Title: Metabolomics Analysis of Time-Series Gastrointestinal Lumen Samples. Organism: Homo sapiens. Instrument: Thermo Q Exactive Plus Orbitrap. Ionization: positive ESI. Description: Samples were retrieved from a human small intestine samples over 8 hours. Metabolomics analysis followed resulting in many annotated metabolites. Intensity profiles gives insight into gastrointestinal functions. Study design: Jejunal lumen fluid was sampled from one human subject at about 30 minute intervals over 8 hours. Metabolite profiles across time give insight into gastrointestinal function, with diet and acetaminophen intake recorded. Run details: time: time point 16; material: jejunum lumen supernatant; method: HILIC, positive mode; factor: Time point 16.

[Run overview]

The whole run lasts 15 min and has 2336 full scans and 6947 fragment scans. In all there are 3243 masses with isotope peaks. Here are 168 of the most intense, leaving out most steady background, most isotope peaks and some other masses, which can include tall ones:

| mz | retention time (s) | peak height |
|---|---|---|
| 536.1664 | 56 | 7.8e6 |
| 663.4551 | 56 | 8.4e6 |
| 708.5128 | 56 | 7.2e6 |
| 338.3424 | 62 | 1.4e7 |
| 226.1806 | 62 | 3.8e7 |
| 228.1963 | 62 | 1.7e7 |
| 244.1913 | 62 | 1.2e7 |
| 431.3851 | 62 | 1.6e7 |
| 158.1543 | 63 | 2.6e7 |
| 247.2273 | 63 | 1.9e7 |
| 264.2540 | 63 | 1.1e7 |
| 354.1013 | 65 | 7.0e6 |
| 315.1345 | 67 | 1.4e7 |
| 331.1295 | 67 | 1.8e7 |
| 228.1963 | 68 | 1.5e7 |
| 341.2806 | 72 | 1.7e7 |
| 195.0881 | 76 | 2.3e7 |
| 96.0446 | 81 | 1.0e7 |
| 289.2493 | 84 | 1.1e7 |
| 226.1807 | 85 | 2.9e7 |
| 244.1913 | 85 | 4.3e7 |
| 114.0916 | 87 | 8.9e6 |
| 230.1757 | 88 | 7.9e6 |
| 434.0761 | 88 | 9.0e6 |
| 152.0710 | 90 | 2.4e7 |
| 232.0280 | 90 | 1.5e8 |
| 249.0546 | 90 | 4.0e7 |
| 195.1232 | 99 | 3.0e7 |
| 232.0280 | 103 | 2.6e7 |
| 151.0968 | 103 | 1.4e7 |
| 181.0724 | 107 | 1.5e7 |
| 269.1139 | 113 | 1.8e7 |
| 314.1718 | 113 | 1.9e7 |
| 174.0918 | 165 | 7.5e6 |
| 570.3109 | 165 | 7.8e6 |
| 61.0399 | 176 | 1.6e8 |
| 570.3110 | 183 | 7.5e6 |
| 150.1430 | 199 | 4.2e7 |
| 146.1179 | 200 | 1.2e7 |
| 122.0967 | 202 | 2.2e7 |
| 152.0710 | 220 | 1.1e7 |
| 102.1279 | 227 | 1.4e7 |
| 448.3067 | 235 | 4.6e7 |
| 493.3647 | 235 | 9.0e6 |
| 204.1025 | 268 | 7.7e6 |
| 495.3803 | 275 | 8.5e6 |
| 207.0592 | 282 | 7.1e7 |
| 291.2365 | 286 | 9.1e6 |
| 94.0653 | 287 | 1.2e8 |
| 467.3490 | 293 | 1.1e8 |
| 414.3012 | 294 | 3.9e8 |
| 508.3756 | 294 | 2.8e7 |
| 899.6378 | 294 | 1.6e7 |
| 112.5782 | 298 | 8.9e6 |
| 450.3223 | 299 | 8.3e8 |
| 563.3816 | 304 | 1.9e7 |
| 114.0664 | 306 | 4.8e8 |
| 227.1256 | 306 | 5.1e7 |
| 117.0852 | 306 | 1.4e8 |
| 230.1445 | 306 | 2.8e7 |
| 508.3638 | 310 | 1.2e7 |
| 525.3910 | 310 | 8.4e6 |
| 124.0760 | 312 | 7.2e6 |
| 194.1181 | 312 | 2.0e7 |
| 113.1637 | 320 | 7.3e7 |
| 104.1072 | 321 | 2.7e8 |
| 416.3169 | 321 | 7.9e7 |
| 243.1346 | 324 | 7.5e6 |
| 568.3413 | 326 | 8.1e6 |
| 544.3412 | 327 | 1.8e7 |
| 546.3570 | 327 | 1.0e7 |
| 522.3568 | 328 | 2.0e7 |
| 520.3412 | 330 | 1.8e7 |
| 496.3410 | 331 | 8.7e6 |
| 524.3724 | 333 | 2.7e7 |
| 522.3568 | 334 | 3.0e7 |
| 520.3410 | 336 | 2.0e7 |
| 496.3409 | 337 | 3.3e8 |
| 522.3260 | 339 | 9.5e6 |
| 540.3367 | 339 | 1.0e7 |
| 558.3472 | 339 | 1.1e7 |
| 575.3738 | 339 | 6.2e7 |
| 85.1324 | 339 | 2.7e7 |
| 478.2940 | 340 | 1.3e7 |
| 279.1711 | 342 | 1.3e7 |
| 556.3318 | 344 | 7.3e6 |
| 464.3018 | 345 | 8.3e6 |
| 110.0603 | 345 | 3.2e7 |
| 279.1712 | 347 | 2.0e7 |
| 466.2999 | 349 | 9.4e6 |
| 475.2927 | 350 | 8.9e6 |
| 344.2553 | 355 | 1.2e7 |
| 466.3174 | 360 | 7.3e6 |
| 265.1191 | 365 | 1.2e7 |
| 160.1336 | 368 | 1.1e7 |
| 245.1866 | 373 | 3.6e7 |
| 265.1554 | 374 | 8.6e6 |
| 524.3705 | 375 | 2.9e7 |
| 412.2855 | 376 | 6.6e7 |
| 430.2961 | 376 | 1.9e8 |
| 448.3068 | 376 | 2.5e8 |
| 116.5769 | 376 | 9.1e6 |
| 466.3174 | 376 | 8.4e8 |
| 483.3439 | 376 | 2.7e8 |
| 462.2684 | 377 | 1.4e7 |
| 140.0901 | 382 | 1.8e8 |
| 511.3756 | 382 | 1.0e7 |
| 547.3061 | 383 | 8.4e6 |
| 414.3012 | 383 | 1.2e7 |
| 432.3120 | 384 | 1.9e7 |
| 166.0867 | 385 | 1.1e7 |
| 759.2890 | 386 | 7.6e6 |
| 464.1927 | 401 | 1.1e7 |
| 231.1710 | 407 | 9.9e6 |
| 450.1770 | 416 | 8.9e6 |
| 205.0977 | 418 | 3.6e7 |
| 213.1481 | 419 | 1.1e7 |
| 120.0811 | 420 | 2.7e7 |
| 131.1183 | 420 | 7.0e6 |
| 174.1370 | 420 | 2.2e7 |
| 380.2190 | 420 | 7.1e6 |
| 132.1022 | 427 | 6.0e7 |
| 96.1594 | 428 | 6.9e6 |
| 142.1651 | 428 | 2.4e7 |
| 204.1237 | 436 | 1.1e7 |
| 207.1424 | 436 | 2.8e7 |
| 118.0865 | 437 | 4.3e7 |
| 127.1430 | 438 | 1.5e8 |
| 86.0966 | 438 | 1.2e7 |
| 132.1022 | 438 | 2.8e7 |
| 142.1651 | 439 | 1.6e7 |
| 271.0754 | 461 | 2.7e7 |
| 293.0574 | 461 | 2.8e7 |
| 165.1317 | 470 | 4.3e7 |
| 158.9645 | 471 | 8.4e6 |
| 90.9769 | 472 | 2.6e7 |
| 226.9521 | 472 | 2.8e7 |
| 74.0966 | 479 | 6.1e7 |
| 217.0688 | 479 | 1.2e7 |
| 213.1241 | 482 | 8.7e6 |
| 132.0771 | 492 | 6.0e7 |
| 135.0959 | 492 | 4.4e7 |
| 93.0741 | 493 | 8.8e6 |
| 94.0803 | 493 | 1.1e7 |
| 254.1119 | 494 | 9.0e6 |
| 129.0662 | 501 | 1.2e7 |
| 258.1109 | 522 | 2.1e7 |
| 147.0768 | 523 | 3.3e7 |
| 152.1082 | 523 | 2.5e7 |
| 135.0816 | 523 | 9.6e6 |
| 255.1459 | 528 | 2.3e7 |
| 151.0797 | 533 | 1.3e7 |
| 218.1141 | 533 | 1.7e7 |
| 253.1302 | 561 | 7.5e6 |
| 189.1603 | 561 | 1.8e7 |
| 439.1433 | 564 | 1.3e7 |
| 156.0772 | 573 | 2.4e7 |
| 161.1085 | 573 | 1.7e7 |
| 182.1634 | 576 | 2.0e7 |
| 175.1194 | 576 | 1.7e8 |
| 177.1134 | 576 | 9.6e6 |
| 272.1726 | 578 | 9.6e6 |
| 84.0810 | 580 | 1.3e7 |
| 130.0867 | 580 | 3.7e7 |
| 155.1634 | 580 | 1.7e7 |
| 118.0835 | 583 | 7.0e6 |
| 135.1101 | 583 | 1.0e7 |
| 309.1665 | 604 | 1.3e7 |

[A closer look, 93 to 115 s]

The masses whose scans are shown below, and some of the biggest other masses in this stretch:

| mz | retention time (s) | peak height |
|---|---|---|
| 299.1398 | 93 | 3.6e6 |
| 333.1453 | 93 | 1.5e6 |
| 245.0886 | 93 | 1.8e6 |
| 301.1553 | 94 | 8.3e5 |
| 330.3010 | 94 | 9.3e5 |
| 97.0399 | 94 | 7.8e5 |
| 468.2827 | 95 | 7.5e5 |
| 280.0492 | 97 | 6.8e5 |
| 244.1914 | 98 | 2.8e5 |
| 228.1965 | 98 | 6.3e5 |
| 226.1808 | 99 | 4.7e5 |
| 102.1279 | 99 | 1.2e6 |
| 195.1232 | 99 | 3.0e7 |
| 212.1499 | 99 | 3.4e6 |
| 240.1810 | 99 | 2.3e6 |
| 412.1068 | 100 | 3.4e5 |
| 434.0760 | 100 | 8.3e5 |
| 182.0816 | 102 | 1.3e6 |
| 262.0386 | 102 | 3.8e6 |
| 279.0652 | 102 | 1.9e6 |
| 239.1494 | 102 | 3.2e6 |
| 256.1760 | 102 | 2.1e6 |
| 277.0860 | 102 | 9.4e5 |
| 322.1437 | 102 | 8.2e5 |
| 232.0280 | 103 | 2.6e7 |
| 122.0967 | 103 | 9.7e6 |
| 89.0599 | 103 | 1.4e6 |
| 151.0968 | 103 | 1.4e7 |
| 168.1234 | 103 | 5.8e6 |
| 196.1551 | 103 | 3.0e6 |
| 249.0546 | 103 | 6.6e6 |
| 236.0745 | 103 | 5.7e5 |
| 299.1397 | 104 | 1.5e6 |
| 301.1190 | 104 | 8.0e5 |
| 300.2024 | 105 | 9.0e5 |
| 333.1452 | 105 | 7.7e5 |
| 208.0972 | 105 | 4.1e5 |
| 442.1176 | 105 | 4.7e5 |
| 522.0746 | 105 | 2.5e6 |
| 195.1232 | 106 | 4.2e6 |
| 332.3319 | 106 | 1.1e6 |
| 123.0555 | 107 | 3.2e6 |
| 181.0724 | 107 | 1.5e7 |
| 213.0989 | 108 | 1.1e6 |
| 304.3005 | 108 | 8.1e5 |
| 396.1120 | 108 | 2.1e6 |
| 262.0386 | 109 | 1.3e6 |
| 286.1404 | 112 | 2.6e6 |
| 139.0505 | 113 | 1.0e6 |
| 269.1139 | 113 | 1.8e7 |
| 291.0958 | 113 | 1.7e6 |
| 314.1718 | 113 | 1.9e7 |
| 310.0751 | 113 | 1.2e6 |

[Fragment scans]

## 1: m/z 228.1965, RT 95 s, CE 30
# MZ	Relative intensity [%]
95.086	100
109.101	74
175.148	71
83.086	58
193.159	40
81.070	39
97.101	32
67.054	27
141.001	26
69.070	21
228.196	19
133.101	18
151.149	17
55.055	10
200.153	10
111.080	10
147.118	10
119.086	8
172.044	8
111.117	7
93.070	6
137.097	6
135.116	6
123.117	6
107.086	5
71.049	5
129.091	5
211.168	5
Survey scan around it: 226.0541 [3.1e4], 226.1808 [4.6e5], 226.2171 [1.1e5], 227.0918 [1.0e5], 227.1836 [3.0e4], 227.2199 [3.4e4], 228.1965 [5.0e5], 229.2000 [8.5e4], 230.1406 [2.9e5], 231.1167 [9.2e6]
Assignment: Ion formula C13H26NO2+; adduct and structure open.
Peak assignments: 228.196 C13H26NO2+ (precursor) | 193.159 C13H21O+ | 175.148 C13H19+ | 151.149 C11H19+ | 147.118 C11H15+ | 133.101 C10H13+ | 129.091 C7H13O2+ | 123.117 C9H15+ | 119.086 C9H11+ | 111.117 C8H15+ | 111.080 C7H11O+ | 109.101 C8H13+ | 107.086 C8H11+ | 97.101 C7H13+ | 95.086 C7H11+ | 93.070 C7H9+ | 83.086 C6H11+ | 81.070 C6H9+ | 71.049 C4H7O+ | 69.070 C5H9+ | 67.054 C5H7+ | 55.055 C4H7+

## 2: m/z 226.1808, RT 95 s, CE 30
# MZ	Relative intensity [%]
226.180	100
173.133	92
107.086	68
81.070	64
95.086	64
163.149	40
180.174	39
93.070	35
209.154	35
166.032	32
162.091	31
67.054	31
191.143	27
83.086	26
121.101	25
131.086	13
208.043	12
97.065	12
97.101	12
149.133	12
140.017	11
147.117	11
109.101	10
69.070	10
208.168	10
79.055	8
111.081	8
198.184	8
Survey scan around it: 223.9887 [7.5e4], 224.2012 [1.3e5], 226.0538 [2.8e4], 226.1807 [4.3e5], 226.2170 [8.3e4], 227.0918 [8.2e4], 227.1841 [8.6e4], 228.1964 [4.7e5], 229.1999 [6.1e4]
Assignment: Ion formula C13H24NO2+; adduct and structure open.
Peak assignments: 226.180 C13H24NO2+ (precursor) | 209.154 C13H21O2+ | 191.143 C13H19O+ | 180.174 C12H22N+ | 173.133 C13H17+ | 163.149 C12H19+ | 149.133 C11H17+ | 147.117 C11H15+ | 131.086 C10H11+ | 121.101 C9H13+ | 111.081 C7H11O+ | 109.101 C8H13+ | 107.086 C8H11+ | 97.101 C7H13+ | 97.065 C6H9O+ | 95.086 C7H11+ | 93.070 C7H9+ | 83.086 C6H11+ | 81.070 C6H9+ | 79.055 C6H7+ | 69.070 C5H9+ | 67.054 C5H7+

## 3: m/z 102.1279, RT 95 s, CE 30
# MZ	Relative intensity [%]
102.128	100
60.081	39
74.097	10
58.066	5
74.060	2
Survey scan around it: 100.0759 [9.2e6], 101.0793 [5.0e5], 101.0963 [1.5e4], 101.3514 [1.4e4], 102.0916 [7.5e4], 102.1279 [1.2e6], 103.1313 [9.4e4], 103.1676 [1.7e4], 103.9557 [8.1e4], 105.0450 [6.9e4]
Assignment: Ion formula C6H16N+; adduct and structure open.
Peak assignments: 102.128 C6H16N+ (precursor) | 74.097 C4H12N+ | 60.081 C3H10N+ | 58.066 C3H8N+

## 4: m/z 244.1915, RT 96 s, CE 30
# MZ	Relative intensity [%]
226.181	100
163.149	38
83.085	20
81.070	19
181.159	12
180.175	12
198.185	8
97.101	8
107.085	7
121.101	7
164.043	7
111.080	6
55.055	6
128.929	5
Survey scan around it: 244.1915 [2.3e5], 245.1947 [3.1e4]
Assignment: Likely formula C13H25NO3 ([M+H]+, ion C13H26NO3+).
Peak assignments: 226.181 C13H24NO2+ | 198.185 C12H24NO+ | 181.159 C12H21O+ | 180.175 C12H22N+ | 163.149 C12H19+ | 121.101 C9H13+ | 111.080 C7H11O+ | 107.085 C8H11+ | 97.101 C7H13+ | 83.085 C6H11+ | 81.070 C6H9+ | 55.055 C4H7+
Structure candidates for C13H25NO3 [M+H]+, most likely first: 12-formamidododecanoic acid, O=CNCCCCCCCCCCCC(=O)O 16% | N-Undecanoylglycine, CCCCCCCCCCC(=O)NCC(=O)O 9% | 13-amino-13-oxotridecanoic acid, NC(=O)CCCCCCCCCCCC(=O)O (in silico) 3% | other 72%

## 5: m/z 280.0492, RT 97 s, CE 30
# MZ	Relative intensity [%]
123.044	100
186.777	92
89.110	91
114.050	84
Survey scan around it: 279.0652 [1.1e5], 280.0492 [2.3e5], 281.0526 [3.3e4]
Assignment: Ion formula C9H14NO7S+; adduct and structure open. This ion alone may not settle the call.
Peak assignments: 123.044 C7H7O2+

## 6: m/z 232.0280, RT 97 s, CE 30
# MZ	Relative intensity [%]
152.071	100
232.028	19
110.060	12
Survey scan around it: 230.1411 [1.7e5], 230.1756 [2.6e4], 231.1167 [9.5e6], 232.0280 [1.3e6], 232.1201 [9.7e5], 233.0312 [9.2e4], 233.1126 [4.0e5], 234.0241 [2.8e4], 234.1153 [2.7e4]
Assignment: Ion formula C8H10NO5S+; adduct and structure open.
Peak assignments: 232.028 C8H10NO5S+ (precursor) | 152.071 C8H10NO2+ | 110.060 C6H8NO+

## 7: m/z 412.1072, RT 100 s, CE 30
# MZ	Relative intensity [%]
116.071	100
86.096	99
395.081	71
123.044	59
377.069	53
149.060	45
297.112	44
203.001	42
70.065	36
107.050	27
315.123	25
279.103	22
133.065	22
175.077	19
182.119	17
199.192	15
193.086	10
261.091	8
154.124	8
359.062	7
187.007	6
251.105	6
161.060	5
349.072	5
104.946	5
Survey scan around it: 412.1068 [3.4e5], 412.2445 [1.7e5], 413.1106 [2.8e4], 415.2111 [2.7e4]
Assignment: Neutral losses: NH3 to 395.081, H2O + NH3 to 377.069. By mass alone: 123.044 C7H7O2+, 116.071 C5H10NO2+, 107.050 C7H7O+, 86.096 C5H12N+, 70.065 C4H8N+. Ranked ion formulas (unconfirmed): C21H19ClN3O4+ 0.50. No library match.

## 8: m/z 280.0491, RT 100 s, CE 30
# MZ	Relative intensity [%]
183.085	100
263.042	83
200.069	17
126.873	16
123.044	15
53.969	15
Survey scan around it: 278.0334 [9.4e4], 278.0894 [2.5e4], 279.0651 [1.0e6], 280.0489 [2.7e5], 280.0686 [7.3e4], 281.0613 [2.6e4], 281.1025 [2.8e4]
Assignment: Ion formula C9H14NO7S+; adduct and structure open. This ion alone may not settle the call. Some main peaks are unassigned, so the spectrum may be mixed.

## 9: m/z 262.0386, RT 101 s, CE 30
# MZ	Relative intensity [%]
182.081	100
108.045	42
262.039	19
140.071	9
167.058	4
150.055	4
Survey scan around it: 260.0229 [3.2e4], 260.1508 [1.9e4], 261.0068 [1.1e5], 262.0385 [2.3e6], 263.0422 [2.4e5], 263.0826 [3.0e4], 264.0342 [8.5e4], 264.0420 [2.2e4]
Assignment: Ion formula C9H12NO6S+; adduct and structure open.
Peak assignments: 262.039 C9H12NO6S+ (precursor) | 182.081 C9H12NO3+ | 140.071 C7H10NO2+ | 108.045 C6H6NO+

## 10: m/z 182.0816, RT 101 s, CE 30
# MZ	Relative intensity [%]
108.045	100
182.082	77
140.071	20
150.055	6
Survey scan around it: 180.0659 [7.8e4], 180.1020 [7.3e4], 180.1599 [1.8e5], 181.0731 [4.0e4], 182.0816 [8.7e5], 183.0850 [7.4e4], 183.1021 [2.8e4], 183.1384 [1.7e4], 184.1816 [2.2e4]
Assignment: Appears at about the same time as scan 9, whose fragments include this mass, so it may be a piece formed before the scan. From this scan alone: Ion formula C9H12NO3+; adduct and structure open.
Peak assignments: 182.082 C9H12NO3+ (precursor) | 150.055 C8H8NO2+ | 140.071 C7H10NO2+ | 108.045 C6H6NO+

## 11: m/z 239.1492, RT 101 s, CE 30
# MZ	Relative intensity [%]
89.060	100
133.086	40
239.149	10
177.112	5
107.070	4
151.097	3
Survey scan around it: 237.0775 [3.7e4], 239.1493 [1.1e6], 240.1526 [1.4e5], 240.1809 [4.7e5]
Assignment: Likely pentaethylene glycol, OCCOCCOCCOCCOCCO (C10H22O6, [M+H]+).
Peak assignments: 239.149 C10H23O6+ (precursor) | 177.112 C8H17O4+ from *CCOCCOCCOCCO | 133.086 C6H13O3+ from *CCOCCOCCO | 89.060 C4H9O2+ from *CCOCCO
Structure candidates for C10H22O6 [M+H]+, most likely first: pentaethylene glycol, OCCOCCOCCOCCOCCO 90% | other 10%

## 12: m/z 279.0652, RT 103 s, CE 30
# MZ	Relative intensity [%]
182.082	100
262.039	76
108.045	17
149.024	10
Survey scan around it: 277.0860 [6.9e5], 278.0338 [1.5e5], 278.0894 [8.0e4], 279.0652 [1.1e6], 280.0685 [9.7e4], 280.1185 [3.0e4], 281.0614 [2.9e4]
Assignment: Likely formula C9H11NO6S ([M+NH4]+, ion C9H15N2O6S+).
Peak assignments: 262.039 C9H12NO6S+ | 182.082 C9H12NO3+ | 149.024 C8H5O3+ | 108.045 C6H6NO+
Structure candidates for C9H11NO6S [M+NH4]+, most likely first: (4-acetamido-2-methoxyphenyl) hydrogen sulfate, COc1cc(NC(C)=O)ccc1OS(=O)(=O)O 21% | COc1ccc(NC(C)=O)cc1OS(=O)(=O)O (in silico) 9% | 2-methoxyacetaminophen sulfate, COc1cc(OS(=O)(=O)O)ccc1NC(C)=O 4% | other 66%

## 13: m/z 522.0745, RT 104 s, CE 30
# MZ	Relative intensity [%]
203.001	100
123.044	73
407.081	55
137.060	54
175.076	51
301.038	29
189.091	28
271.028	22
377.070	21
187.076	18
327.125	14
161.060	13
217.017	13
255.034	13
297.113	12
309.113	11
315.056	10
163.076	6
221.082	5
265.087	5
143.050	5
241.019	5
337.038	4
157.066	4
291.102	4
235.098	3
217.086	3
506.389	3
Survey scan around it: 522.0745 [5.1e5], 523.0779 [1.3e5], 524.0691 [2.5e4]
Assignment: Likely formula C19H20O12S2 ([M+NH4]+, ion C19H24NO12S2+).
Peak assignments: 377.070 C18H17O7S+ | 337.038 C15H13O7S+ | 315.056 C9H15O12+ | 301.038 C12H13O7S+ | 297.113 C18H17O4+ | 271.028 C11H11O6S+ | 265.087 C17H13O3+ | 255.034 C11H11O5S+ | 241.019 C6H9O10+ | 221.082 C12H13O4+ | 217.017 C8H9O5S+ | 203.001 C7H7O5S+ | 189.091 C12H13O2+ | 187.076 C12H11O2+ | 175.076 C11H11O2+ | 163.076 C10H11O2+ | 161.060 C10H9O2+ | 143.050 C10H7O+ | 137.060 C8H9O2+ | 123.044 C7H7O2+
Structure candidates for C19H20O12S2 [M+NH4]+, most likely first: COc1cc(C2OCC3C(c4ccc(OS(=O)(=O)O)c(O)c4)OCC23)ccc1OS(=O)(=O)O (in silico) 9% | COc1cc(C2OCC3C(c4ccc(O)c(OS(=O)(=O)O)c4)OCC23)ccc1OS(=O)(=O)O (in silico) 6% | other 85%

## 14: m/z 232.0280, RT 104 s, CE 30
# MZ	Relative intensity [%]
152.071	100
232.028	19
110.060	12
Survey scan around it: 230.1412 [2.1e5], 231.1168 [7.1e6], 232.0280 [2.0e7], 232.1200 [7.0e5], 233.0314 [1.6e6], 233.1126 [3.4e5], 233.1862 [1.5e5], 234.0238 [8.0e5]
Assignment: C8H9NO5S, seen as [M+H]+; assigned to Paracetamol sulfate, CC(=O)Nc1ccc(OS(=O)(=O)O)cc1.
Peak assignments: 232.028 C8H10NO5S+ (precursor) | 152.071 C8H10NO2+ from *Oc1ccc(NC(C)=O)cc1 | 110.060 C6H8NO+
Structure candidates for C8H9NO5S [M+H]+, most likely first: Paracetamol sulfate, CC(=O)Nc1ccc(OS(=O)(=O)O)cc1 91% | other 9%

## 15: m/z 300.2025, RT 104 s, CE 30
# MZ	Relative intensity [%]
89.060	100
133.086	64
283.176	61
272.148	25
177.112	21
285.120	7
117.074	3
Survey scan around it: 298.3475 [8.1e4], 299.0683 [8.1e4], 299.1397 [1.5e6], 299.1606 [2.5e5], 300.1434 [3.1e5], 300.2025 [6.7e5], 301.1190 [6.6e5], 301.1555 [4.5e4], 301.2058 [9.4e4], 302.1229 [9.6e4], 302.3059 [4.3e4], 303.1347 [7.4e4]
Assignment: C12H26O7, seen as [M+NH4]+; assigned to Hexaethylene glycol, OCCOCCOCCOCCOCCOCCO.
Peak assignments: 283.176 C12H27O7+ | 133.086 C6H13O3+ from *CCOCCOCCO | 89.060 C4H9O2+ from *CCOCCO
Structure candidates for C12H26O7 [M+NH4]+, most likely first: Hexaethylene glycol, OCCOCCOCCOCCOCCOCCO 92% | other 8%

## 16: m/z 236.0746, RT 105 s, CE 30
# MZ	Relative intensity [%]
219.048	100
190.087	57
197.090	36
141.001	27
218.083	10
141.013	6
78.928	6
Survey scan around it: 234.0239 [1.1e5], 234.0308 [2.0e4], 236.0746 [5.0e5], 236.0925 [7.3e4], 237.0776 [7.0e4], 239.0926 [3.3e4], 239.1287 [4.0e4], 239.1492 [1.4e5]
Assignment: Ion formula C12H14NO2S+; adduct and structure open.
Peak assignments: 219.048 C12H11O2S+ | 190.087 C11H12NO2+ | 141.001 C6H5O2S+

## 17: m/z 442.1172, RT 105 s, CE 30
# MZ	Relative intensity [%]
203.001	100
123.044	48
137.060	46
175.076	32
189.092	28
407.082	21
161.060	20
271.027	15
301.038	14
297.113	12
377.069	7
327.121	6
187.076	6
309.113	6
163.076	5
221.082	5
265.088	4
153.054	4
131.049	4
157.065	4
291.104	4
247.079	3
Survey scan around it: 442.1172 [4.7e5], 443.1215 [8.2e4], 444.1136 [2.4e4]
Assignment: By mass alone: 137.060 C8H9O2+, 123.044 C7H7O2+. No formula scored well. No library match.

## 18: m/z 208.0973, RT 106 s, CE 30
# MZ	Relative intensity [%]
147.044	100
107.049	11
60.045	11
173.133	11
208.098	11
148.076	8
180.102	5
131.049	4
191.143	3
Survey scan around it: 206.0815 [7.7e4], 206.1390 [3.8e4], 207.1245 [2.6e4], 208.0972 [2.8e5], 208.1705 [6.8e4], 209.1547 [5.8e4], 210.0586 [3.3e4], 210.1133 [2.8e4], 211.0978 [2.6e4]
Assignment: Ion formula C11H14NO3+; adduct and structure open.
Peak assignments: 208.098 C11H14NO3+ (precursor) | 180.102 C10H14NO2+ | 148.076 C9H10NO+ | 147.044 C9H7O2+ | 107.049 C7H7O+ | 60.045 C2H6NO+

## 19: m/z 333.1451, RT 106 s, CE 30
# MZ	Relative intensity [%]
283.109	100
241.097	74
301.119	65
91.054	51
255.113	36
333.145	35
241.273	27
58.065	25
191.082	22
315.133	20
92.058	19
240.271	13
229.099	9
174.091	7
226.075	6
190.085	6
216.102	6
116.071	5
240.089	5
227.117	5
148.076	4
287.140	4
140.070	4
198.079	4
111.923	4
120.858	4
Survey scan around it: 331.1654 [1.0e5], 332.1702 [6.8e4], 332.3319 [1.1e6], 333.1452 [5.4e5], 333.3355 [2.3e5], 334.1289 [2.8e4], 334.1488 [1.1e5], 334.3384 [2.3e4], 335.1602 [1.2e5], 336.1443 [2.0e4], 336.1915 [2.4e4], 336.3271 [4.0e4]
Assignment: Ion formula C17H21N2O5+; adduct and structure open.
Peak assignments: 333.145 C17H21N2O5+ (precursor) | 301.119 C16H17N2O4+ | 287.140 C16H19N2O3+ | 283.109 C16H15N2O3+ | 255.113 C15H15N2O2+ | 241.097 C14H13N2O2+ | 229.099 C13H13N2O2+ | 216.102 C13H14NO2+ | 191.082 C10H11N2O2+ | 174.091 C11H12NO+ | 148.076 C9H10NO+ | 140.070 C7H10NO2+ | 116.071 C5H10NO2+ | 91.054 C7H7+ | 58.065 C3H8N+

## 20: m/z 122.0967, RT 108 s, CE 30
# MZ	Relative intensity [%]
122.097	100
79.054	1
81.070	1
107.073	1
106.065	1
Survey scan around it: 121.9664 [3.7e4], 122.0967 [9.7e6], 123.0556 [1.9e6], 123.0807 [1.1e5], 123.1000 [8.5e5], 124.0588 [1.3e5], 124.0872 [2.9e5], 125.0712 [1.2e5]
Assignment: Ion formula C8H12N+; adduct and structure open.
Peak assignments: 122.097 C8H12N+ (precursor) | 107.073 C7H9N+• | 106.065 C7H8N+ | 81.070 C6H9+ | 79.054 C6H7+

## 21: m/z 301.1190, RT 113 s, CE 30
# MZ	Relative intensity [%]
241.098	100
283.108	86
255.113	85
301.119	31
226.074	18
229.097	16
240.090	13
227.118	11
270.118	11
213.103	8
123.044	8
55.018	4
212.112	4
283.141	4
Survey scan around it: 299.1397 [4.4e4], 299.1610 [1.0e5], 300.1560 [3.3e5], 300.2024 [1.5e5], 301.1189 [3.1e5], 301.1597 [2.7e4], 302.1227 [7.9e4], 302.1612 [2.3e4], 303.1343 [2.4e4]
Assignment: Ion formula C16H17N2O4+; adduct and structure open.
Peak assignments: 301.119 C16H17N2O4+ (precursor) | 283.108 C16H15N2O3+ | 255.113 C15H15N2O2+ | 241.098 C14H13N2O2+ | 240.090 C14H12N2O2+• | 227.118 C14H15N2O+ | 226.074 C13H10N2O2+• | 213.103 C13H13N2O+ | 123.044 C7H7O2+ | 55.018 C3H3O+

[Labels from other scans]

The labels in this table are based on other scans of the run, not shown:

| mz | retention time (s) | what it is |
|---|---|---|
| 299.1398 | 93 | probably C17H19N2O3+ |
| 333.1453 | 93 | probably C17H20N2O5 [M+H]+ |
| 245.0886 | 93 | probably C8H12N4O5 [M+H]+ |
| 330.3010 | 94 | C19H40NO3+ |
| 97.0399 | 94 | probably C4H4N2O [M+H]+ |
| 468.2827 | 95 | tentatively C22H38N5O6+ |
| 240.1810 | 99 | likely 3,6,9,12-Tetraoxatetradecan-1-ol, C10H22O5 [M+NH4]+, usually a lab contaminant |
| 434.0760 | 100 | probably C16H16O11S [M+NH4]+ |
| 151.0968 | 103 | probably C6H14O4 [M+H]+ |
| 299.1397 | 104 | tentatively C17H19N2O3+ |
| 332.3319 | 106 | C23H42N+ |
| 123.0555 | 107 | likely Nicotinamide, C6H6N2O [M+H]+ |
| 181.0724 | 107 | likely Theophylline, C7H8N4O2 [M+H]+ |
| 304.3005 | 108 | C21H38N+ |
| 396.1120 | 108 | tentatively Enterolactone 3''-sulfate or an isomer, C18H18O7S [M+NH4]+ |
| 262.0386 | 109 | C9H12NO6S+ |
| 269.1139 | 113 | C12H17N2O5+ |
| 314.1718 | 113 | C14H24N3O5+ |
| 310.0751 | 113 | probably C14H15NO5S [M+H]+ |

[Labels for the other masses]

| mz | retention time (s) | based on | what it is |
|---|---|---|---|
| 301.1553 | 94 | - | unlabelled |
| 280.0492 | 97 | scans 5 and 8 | probably C9H14NO7S+ |
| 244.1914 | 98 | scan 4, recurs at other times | probably C13H25NO3 [M+H]+ (perhaps background, or a peak's tail) |
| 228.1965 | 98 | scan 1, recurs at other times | C13H26NO2+ (perhaps background, or a peak's tail) |
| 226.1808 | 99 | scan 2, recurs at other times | C13H24NO2+ (perhaps background, or a peak's tail) |
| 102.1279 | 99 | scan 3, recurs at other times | C6H16N+ (perhaps background, or a peak's tail) |
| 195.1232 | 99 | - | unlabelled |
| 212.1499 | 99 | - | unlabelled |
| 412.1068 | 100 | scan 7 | unlabelled |
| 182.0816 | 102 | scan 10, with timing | C9H12NO3+, probably an in-source fragment of the molecule that gives 279.0652 (C9H11NO6S) |
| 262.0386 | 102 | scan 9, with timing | probably [M+H]+ of the molecule that gives 279.0652 (C9H11NO6S) |
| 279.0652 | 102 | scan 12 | probably C9H11NO6S [M+NH4]+ |
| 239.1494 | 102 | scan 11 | likely pentaethylene glycol, C10H22O6 [M+H]+, usually a lab contaminant |
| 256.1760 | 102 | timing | probably [M+NH4]+ of the molecule that gives 239.1494 (likely pentaethylene glycol), usually a lab contaminant |
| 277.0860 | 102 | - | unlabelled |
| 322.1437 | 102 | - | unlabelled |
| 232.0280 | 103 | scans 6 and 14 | Paracetamol sulfate, C8H9NO5S [M+H]+ |
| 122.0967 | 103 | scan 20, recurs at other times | C8H12N+ (perhaps background, or a peak's tail) |
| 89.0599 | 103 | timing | probably an in-source fragment of the molecule that gives 239.1494 (likely pentaethylene glycol), usually a lab contaminant |
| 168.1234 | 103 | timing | probably [M+NH4]+ of the molecule that gives 151.0968 (C6H14O4) |
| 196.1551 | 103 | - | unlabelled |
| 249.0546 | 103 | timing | probably [M+NH4]+ of the molecule that gives 232.0280 (Paracetamol sulfate) |
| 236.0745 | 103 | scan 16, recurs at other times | C12H14NO2S+ (perhaps background, or a peak's tail) |
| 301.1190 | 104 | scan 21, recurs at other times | C16H17N2O4+ (perhaps background, or a peak's tail) |
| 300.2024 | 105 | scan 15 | Hexaethylene glycol, C12H26O7 [M+NH4]+, usually a lab contaminant |
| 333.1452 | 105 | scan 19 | C17H21N2O5+ |
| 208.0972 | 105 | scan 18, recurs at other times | C11H14NO3+ (perhaps background, or a peak's tail) |
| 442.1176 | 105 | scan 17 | unlabelled |
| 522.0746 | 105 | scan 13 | probably C19H20O12S2 [M+NH4]+ |
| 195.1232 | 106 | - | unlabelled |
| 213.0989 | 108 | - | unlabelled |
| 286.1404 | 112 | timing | probably [M+NH4]+ of the molecule that gives 269.1139 (C12H16N2O5) |
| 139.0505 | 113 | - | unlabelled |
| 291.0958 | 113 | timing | probably [M+Na]+ of the molecule that gives 269.1139 (C12H16N2O5) |

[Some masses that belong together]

- At 102 s, 3 masses probably come from one molecule, C9H11NO6S: 279.0652 [M+NH4]+, 262.0386 [M+H]+ and 182.0816 fragment.
- At 102 s, 3 masses probably come from one molecule, likely pentaethylene glycol (C10H22O6), usually a lab contaminant: 239.1494 [M+H]+, 256.1760 [M+NH4]+ and 89.0599 fragment.
- At 103 s, 2 masses probably come from one molecule, Paracetamol sulfate (C8H9NO5S): 232.0280 [M+H]+ and 249.0546 [M+NH4]+.
- At 103 s, 2 masses probably come from one molecule, C6H14O4: 151.0968 [M+H]+ and 168.1234 [M+NH4]+.
- At 113 s, 3 masses probably come from one molecule, C12H16N2O5: 269.1139 [M+H]+, 291.0958 [M+Na]+ and 286.1404 [M+NH4]+.